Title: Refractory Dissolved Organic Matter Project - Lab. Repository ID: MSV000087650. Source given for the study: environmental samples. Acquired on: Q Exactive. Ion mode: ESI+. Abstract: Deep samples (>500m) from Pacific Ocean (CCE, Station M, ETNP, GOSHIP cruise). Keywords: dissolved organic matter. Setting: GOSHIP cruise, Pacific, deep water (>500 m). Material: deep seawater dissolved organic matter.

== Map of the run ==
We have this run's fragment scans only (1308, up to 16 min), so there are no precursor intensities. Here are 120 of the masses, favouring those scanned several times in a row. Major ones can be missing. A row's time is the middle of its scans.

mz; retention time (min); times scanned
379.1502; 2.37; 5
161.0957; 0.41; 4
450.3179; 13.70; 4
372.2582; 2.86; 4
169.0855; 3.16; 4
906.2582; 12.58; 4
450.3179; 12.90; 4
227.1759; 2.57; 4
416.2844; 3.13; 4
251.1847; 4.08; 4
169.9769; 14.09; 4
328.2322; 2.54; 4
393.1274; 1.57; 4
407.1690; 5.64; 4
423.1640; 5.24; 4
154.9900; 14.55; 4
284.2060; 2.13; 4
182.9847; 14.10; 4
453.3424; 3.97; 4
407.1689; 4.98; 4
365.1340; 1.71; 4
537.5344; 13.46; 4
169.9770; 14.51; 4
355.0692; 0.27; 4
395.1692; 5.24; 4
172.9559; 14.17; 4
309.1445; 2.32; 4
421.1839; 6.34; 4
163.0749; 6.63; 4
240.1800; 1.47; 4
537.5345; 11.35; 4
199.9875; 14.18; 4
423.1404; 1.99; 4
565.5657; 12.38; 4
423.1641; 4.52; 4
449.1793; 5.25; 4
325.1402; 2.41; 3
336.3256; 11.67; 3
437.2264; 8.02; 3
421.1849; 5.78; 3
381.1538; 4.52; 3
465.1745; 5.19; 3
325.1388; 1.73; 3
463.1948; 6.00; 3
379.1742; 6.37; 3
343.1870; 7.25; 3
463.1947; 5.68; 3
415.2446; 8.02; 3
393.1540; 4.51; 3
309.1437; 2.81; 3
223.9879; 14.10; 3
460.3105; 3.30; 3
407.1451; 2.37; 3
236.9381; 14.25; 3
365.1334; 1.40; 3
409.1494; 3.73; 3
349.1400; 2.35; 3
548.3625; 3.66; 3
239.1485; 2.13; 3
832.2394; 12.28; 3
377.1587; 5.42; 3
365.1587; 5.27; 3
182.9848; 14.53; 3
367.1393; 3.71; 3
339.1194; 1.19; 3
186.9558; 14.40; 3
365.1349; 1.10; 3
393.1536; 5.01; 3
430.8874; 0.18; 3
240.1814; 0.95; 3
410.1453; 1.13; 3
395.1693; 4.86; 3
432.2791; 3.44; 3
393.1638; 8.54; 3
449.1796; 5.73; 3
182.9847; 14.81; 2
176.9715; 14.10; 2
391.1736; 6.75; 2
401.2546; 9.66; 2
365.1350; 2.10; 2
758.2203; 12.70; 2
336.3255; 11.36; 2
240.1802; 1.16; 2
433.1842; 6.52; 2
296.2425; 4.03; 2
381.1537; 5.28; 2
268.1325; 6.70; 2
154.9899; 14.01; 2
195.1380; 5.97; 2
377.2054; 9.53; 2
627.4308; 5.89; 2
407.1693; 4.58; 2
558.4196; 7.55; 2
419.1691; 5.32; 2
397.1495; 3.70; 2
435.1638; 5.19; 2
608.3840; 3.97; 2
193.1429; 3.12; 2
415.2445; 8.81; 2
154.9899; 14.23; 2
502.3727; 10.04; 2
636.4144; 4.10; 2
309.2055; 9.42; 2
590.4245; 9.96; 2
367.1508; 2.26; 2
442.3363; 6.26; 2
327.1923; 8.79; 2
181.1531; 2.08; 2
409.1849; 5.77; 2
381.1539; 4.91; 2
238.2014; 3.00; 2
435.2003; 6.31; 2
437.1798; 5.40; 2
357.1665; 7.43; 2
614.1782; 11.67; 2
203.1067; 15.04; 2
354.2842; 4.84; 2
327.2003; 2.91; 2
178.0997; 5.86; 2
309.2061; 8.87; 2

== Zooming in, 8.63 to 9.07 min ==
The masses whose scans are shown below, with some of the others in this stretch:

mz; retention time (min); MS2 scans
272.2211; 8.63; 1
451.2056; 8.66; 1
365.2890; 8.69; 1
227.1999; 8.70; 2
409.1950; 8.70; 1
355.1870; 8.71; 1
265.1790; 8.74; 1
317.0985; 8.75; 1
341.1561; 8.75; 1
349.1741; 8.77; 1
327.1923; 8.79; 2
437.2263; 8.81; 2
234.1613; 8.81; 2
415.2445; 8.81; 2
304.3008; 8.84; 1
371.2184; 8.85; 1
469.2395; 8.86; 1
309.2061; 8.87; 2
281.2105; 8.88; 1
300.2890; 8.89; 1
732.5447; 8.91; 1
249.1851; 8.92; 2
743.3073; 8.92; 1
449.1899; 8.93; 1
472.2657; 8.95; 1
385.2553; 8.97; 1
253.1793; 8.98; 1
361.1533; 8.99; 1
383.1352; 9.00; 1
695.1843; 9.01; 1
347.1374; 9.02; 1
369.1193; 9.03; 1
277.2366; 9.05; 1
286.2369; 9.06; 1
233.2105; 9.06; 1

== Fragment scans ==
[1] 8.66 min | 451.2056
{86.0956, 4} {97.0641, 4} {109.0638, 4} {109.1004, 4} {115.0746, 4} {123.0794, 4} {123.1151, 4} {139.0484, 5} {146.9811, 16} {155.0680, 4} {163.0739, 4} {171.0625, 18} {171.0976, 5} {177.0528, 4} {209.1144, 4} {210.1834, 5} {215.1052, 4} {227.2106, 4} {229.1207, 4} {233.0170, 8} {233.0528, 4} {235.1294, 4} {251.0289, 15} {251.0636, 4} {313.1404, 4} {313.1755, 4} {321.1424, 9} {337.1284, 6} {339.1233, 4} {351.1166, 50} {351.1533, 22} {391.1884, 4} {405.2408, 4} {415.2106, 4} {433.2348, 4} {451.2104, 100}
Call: By mass alone: 115.0746 C6H11O2+, 109.1004 C8H13+, 97.0641 C6H9O+, 86.0956 C5H12N+. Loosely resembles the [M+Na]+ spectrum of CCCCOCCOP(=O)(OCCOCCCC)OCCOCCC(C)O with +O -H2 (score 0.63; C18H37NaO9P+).

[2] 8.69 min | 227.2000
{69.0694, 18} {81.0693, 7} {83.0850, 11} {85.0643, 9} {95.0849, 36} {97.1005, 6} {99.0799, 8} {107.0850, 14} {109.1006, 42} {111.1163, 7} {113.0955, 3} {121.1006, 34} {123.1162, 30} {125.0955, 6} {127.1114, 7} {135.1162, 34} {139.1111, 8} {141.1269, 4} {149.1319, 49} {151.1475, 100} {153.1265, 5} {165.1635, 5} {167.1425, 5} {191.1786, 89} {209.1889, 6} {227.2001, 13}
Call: The ion is C14H27O2+. Confidence 1.00.
Peak assignments: 69.0694 C5H9+; 81.0693 C6H9+; 83.0850 C6H11+; 85.0643 C5H9O+; 95.0849 C7H11+; 97.1005 C7H13+; 99.0799 C6H11O+; 107.0850 C8H11+; 109.1006 C8H13+; 111.1163 C8H15+; 121.1006 C9H13+; 123.1162 C9H15+; 125.0955 C8H13O+; 127.1114 C8H15O+; 139.1111 C9H15O+; 149.1319 C11H17+; 151.1475 C11H19+; 153.1265 C10H17O+; 165.1635 C12H21+; 167.1425 C11H19O+; 191.1786 C14H23+; 209.1889 C14H25O+; 227.2001 C14H27O2+ precursor

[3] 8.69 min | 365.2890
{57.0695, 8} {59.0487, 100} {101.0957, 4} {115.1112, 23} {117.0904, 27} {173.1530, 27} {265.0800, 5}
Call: C19H41O6+; most likely C19H40O6 as [M+H]+. No structure assigned. Confidence 0.95. Class: Organooxygen compounds.
Peak assignments: 57.0695 C4H9+; 59.0487 C3H7O+; 101.0957 C6H13O+; 115.1112 C7H15O+; 117.0904 C6H13O2+; 173.1530 C10H21O2+
Candidates for C19H40O6 [M+H]+, with the chance of each: 5,8,11,14-tetramethyl-4,7,10,13,16-pentaoxaicosan-2-ol, CCCCOCC(C)OCC(C)OCC(C)OCC(C)OCC(C)O: 7%; CCCCOC(C)COC(C)COC(C)COC(C)COC(C)CO: 6%; not listed: 87%

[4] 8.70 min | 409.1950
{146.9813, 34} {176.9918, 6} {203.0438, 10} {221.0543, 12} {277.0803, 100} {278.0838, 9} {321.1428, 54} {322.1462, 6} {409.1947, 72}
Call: Ranked ion formulas (unconfirmed): C16H35NaO8P+, score 0.65. The first would be C16H35O8P as [M+Na]+. If C16H35NaO8P+: peaks explained: 321.1428 C12H27NaO6P+, 277.0803 C9H19NaO6P+, 221.0543 C6H15NaO5P+, 203.0438 C6H13NaO4P+, 176.9918 C3H7NaO5P+, 146.9813 C2H5NaO4P+.

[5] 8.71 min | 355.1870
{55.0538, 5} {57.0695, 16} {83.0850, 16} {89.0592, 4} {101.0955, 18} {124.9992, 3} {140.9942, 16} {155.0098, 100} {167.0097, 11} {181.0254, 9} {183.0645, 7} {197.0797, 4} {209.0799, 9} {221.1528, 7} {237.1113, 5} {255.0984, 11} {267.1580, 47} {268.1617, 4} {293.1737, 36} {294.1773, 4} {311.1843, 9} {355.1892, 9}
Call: Ion formula probably C20H28NaO4+. This ion alone may not settle the call. Confidence 0.66.
Peak assignments: 55.0538 C4H7+; 57.0695 C4H9+; 83.0850 C6H11+; 101.0955 C6H13O+; 181.0254 C10H6NaO2+; 183.0645 C9H11O4+; 209.0799 C11H13O4+; 221.1528 C14H21O2+; 237.1113 C13H17O4+; 255.0984 C14H16NaO3+; 267.1580 C15H23O4+; 293.1737 C17H25O4+; 355.1892 C20H28NaO4+ precursor

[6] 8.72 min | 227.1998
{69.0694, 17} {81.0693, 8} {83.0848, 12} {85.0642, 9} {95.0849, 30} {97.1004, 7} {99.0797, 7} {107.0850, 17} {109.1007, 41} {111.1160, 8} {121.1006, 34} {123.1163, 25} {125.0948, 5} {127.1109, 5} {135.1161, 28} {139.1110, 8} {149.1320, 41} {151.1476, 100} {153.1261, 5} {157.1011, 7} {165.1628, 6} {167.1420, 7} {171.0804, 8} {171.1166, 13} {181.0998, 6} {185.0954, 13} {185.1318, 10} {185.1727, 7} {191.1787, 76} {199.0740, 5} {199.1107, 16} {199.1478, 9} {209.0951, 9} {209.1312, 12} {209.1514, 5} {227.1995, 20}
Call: The ion is C14H27O2+. Confidence 1.00.
Peak assignments: 69.0694 C5H9+; 81.0693 C6H9+; 83.0848 C6H11+; 85.0642 C5H9O+; 95.0849 C7H11+; 97.1004 C7H13+; 99.0797 C6H11O+; 107.0850 C8H11+; 109.1007 C8H13+; 111.1160 C8H15+; 121.1006 C9H13+; 123.1163 C9H15+; 125.0948 C8H13O+; 127.1109 C8H15O+; 139.1110 C9H15O+; 149.1320 C11H17+; 151.1476 C11H19+; 153.1261 C10H17O+; 165.1628 C12H21+; 167.1420 C11H19O+; 191.1787 C14H23+; 227.1995 C14H27O2+ precursor

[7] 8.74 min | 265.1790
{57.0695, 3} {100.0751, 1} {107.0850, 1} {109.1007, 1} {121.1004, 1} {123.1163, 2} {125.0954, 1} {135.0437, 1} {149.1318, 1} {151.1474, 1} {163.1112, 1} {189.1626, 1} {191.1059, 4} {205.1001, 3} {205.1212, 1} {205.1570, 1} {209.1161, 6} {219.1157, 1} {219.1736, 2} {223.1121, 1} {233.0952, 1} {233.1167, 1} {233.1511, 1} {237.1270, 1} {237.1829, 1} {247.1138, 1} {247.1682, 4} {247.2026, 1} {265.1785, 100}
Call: The ion is C16H25O3+. Confidence 0.96.
Peak assignments: 57.0695 C4H9+; 107.0850 C8H11+; 109.1007 C8H13+; 121.1004 C9H13+; 123.1163 C9H15+; 125.0954 C8H13O+; 135.0437 C8H7O2+; 149.1318 C11H17+; 151.1474 C11H19+; 163.1112 C11H15O+; 189.1626 C14H21+; 191.1059 C12H15O2+; 205.1212 C13H17O2+; 205.1570 C14H21O+; 209.1161 C12H17O3+; 219.1736 C15H23O+; 237.1829 C15H25O2+; 247.1682 C16H23O2+; 265.1785 C16H25O3+ precursor

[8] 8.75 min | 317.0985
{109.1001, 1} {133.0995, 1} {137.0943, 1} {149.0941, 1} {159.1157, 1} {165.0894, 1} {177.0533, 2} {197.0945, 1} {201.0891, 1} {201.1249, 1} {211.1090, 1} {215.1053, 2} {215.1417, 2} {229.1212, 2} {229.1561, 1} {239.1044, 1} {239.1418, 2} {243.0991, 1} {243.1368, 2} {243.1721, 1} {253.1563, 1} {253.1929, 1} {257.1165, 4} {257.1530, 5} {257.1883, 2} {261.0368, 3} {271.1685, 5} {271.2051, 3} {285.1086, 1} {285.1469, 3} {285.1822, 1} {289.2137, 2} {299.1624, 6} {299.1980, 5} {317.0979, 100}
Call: Mass differences fit C4H8 to 261.0368. By mass alone: 159.1157 C12H15+, 109.1001 C8H13+.

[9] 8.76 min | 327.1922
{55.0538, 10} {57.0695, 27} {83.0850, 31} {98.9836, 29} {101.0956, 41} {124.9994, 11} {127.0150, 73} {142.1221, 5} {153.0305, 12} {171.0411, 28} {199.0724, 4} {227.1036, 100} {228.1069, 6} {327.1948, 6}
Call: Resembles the [M+H]+ spectrum of Bis(2-butoxyethyl) hydrogen phosphate (CCCCOCCOP(=O)(O)OCCOCCCC, m/z 299.1618); the precursor differs by +C2H4. Formula C14H31O6P, [M+H]+. The formula is firmer than the structure.
Peak assignments: 55.0538 C4H7+; 57.0695 C4H9+; 83.0850 C6H11+; 98.9836 H4O4P+; 101.0956 C6H13O+; 127.0150 C2H8O4P+; 171.0411 C4H12O5P+; 199.0724 C6H16O5P+; 227.1036 C8H20O5P+; 327.1948 C14H32O6P+ precursor

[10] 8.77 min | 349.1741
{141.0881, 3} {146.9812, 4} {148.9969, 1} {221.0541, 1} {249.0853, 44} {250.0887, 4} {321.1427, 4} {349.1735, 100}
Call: Comes out with scan 9, and together they fit one molecule, C14H31O6P, as [M+H]+ there and [M+Na]+ here. That would make the ion C14H31NaO6P+.
Peak assignments: 141.0881 C6H14NaO2+; 146.9812 C2H5NaO4P+; 249.0853 C8H19NaO5P+; 321.1427 C12H27NaO6P+; 349.1735 C14H31NaO6P+ precursor

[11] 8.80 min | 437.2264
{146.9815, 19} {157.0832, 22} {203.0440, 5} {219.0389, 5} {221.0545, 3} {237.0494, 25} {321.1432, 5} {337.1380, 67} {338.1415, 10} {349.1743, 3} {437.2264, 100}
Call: C18H39NaO8P+; most likely C18H39O8P as [M+Na]+. No structure assigned. Confidence 0.96. Class: Organic phosphoric acids and derivatives.
Peak assignments: 146.9815 C2H5NaO4P+; 157.0832 C6H14NaO3+; 203.0440 C6H13NaO4P+; 219.0389 C6H13NaO5P+; 221.0545 C6H15NaO5P+; 237.0494 C6H15NaO6P+; 321.1432 C12H27NaO6P+; 337.1380 C12H27NaO7P+; 349.1743 C14H31NaO6P+; 437.2264 C18H39NaO8P+ precursor
Candidates for C18H39O8P [M+Na]+, with the chance of each: bis(2-butoxyethyl) 2-(4-hydroxybutoxy)ethyl phosphate, CCCCOCCOP(=O)(OCCOCCCC)OCCOCCCCO: 36%; bis(2-butoxyethyl) 2-(3-hydroxybutoxy)ethyl phosphate, CCCCOCCOP(=O)(OCCOCCCC)OCCOCCC(C)O: 25%; bis(2-butoxyethyl) 2-(2-hydroxybutoxy)ethyl phosphate, CCCCOCCOP(=O)(OCCOCCCC)OCCOCC(O)CC (in silico): 4%; not listed: 35%

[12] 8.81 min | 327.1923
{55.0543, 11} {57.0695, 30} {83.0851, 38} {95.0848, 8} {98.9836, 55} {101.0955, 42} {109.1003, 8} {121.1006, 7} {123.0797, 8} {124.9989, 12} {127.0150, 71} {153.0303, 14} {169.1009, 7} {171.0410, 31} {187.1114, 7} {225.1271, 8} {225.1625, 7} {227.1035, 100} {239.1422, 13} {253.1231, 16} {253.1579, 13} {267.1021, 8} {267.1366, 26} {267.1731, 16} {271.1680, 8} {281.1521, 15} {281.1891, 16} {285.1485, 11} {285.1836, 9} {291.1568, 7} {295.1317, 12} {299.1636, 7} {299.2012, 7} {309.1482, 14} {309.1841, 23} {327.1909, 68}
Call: C14H32O6P+; most likely C14H31O6P as [M+H]+. No structure assigned. Confidence 0.91. Class: Organic phosphoric acids and derivatives.
Peak assignments: 55.0543 C4H7+; 57.0695 C4H9+; 83.0851 C6H11+; 95.0848 C7H11+; 98.9836 H4O4P+; 101.0955 C6H13O+; 109.1003 C8H13+; 121.1006 C9H13+; 123.0797 C8H11O+; 124.9989 C2H6O4P+; 127.0150 C2H8O4P+; 153.0303 C4H10O4P+; 169.1009 C13H13+; 171.0410 C4H12O5P+; 227.1035 C8H20O5P+; 327.1909 C14H32O6P+ precursor
Candidates for C14H31O6P [M+H]+, with the chance of each: CCCCOCCOP(=O)(OCC)OCCOCCCC (in silico): 12%; not listed: 88%

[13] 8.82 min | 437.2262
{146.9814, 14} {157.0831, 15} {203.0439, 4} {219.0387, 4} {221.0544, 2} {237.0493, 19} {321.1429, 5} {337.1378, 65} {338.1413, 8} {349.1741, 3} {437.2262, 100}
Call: C18H39NaO8P+; most likely C18H39O8P as [M+Na]+. No structure assigned. Confidence 0.96. Class: Organic phosphoric acids and derivatives.
Peak assignments: 146.9814 C2H5NaO4P+; 157.0831 C6H14NaO3+; 203.0439 C6H13NaO4P+; 219.0387 C6H13NaO5P+; 237.0493 C6H15NaO6P+; 321.1429 C12H27NaO6P+; 337.1378 C12H27NaO7P+; 349.1741 C14H31NaO6P+; 437.2262 C18H39NaO8P+ precursor
Candidates for C18H39O8P [M+Na]+, with the chance of each: bis(2-butoxyethyl) 2-(4-hydroxybutoxy)ethyl phosphate, CCCCOCCOP(=O)(OCCOCCCC)OCCOCCCCO: 36%; bis(2-butoxyethyl) 2-(3-hydroxybutoxy)ethyl phosphate, CCCCOCCOP(=O)(OCCOCCCC)OCCOCCC(C)O: 25%; bis(2-butoxyethyl) 2-(2-hydroxybutoxy)ethyl phosphate, CCCCOCCOP(=O)(OCCOCCCC)OCCOCC(O)CC (in silico): 4%; not listed: 35%

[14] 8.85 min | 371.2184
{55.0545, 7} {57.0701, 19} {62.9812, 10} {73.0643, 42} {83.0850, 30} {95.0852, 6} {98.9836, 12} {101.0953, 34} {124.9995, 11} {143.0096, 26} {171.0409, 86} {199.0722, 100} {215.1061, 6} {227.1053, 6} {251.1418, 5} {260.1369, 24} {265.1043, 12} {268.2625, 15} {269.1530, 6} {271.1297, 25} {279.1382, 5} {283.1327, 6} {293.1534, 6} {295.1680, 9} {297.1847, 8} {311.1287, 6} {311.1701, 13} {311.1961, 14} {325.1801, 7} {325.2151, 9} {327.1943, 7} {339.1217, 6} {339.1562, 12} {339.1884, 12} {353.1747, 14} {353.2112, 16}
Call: Mass differences fit C2H4O2 to 311.1961. Ranked ion formulas (unconfirmed): C16H36O7P+, score 0.72; C21H32NaO4+, score 0.14. The first would be C16H35O7P as [M+H]+. If C16H36O7P+: peaks explained: 311.1961 C14H32O5P+, 271.1297 C10H24O6P+, 199.0722 C6H16O5P+, 171.0409 C4H12O5P+, 143.0096 C2H8O5P+, 124.9995 C2H6O4P+, 101.0953 C6H13O+, 98.9836 H4O4P+, 95.0852 C7H11+, 83.0850 C6H11+, 73.0643 C4H9O+, 57.0701 C4H9+, 55.0545 C4H7+.

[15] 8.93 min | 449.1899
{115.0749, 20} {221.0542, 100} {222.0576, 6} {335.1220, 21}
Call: C18H35NaO9P+; most likely C18H35O9P as [M+Na]+. No structure assigned. Confidence 0.70.
Peak assignments: 115.0749 C6H11O2+; 221.0542 C6H15NaO5P+; 335.1220 C12H25NaO7P+
Candidates for C18H35O9P [M+Na]+, with the chance of each: CCCCOCCOP(=O)(OCCOC(=O)CCC)OCCOC(=O)CCC (in silico): 13%; CCCCOCCOP(=O)(OCCOC(=O)C(C)C)OCCOC(=O)C(C)C (in silico): 6%; not listed: 81%

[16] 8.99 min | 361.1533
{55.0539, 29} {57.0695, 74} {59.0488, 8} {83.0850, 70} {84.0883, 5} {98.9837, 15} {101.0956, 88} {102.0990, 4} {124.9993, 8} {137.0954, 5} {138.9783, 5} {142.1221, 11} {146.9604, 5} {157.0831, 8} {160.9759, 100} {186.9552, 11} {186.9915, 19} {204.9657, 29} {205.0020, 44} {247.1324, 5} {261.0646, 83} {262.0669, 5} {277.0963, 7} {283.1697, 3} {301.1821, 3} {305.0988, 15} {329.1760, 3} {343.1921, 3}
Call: By mass alone: 142.1221 C8H16NO+, 101.0956 C6H13O+, 83.0850 C6H11+, 59.0488 C3H7O+, 57.0695 C4H9+, 55.0539 C4H7+.

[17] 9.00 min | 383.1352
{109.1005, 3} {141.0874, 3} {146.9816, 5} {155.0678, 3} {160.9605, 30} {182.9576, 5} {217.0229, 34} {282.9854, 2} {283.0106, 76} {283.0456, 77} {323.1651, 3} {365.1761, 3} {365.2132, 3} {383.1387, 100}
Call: Ranked ion formulas (unconfirmed): C13H30NaO7P2+, score 0.11.

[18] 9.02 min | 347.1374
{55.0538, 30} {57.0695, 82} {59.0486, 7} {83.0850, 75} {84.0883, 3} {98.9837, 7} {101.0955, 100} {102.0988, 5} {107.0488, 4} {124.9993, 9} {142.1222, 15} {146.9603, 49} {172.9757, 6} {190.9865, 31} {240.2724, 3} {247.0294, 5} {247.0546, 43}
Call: By mass alone: 142.1222 C8H16NO+, 101.0955 C6H13O+, 83.0850 C6H11+, 59.0486 C3H7O+, 57.0695 C4H9+, 55.0538 C4H7+.

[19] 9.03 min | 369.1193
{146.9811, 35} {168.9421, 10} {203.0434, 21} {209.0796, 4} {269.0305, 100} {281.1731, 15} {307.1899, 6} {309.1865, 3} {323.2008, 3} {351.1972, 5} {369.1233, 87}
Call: Ranked ion formulas (unconfirmed): C12H28NaO7P2+, score 0.60. The first would be C12H28O7P2 as [M+Na]+. If C12H28NaO7P2+: assigned ions: 269.0305 C6H16NaO6P2+, 203.0434 C6H13NaO4P+, 146.9811 C2H5NaO4P+.

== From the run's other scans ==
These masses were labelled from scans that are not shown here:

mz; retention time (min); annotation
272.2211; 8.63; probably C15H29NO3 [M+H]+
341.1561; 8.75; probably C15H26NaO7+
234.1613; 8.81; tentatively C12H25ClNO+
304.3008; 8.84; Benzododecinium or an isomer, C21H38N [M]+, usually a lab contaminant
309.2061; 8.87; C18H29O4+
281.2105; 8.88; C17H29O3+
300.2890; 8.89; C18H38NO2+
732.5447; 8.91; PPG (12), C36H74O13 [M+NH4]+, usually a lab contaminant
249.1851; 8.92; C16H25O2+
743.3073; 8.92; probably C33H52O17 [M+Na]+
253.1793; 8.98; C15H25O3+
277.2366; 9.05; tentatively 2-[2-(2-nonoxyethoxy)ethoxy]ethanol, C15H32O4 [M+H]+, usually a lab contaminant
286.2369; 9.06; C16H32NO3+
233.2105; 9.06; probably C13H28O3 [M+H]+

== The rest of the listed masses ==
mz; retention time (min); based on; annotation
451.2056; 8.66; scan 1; unlabelled
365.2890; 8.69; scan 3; probably C19H40O6 [M+H]+
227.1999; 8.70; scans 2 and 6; C14H27O2+
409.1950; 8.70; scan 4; unlabelled
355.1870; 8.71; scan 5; tentatively C20H28NaO4+
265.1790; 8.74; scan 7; C16H25O3+
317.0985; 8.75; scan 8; unlabelled
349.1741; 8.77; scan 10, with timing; probably [M+Na]+ of the molecule that gives 327.1923 (C14H31O6P)
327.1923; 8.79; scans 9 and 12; probably C14H31O6P [M+H]+
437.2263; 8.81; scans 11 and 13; probably C18H39O8P [M+Na]+
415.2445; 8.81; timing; probably [M+H]+ of the molecule that gives 437.2263 (C18H39O8P)
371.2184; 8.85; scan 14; unlabelled
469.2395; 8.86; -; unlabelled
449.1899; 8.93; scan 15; probably C18H35O9P [M+Na]+
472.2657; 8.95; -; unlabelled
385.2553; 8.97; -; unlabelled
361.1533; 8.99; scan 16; unlabelled
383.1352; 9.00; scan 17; unlabelled
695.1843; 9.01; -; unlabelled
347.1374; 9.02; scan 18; unlabelled
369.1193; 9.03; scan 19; unlabelled

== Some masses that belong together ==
- At 8.79 min, 2 masses probably come from one molecule, C14H31O6P: 327.1923 [M+H]+ and 349.1741 [M+Na]+.
- At 8.81 min, 2 masses probably come from one molecule, C18H39O8P: 437.2263 [M+Na]+ and 415.2445 [M+H]+.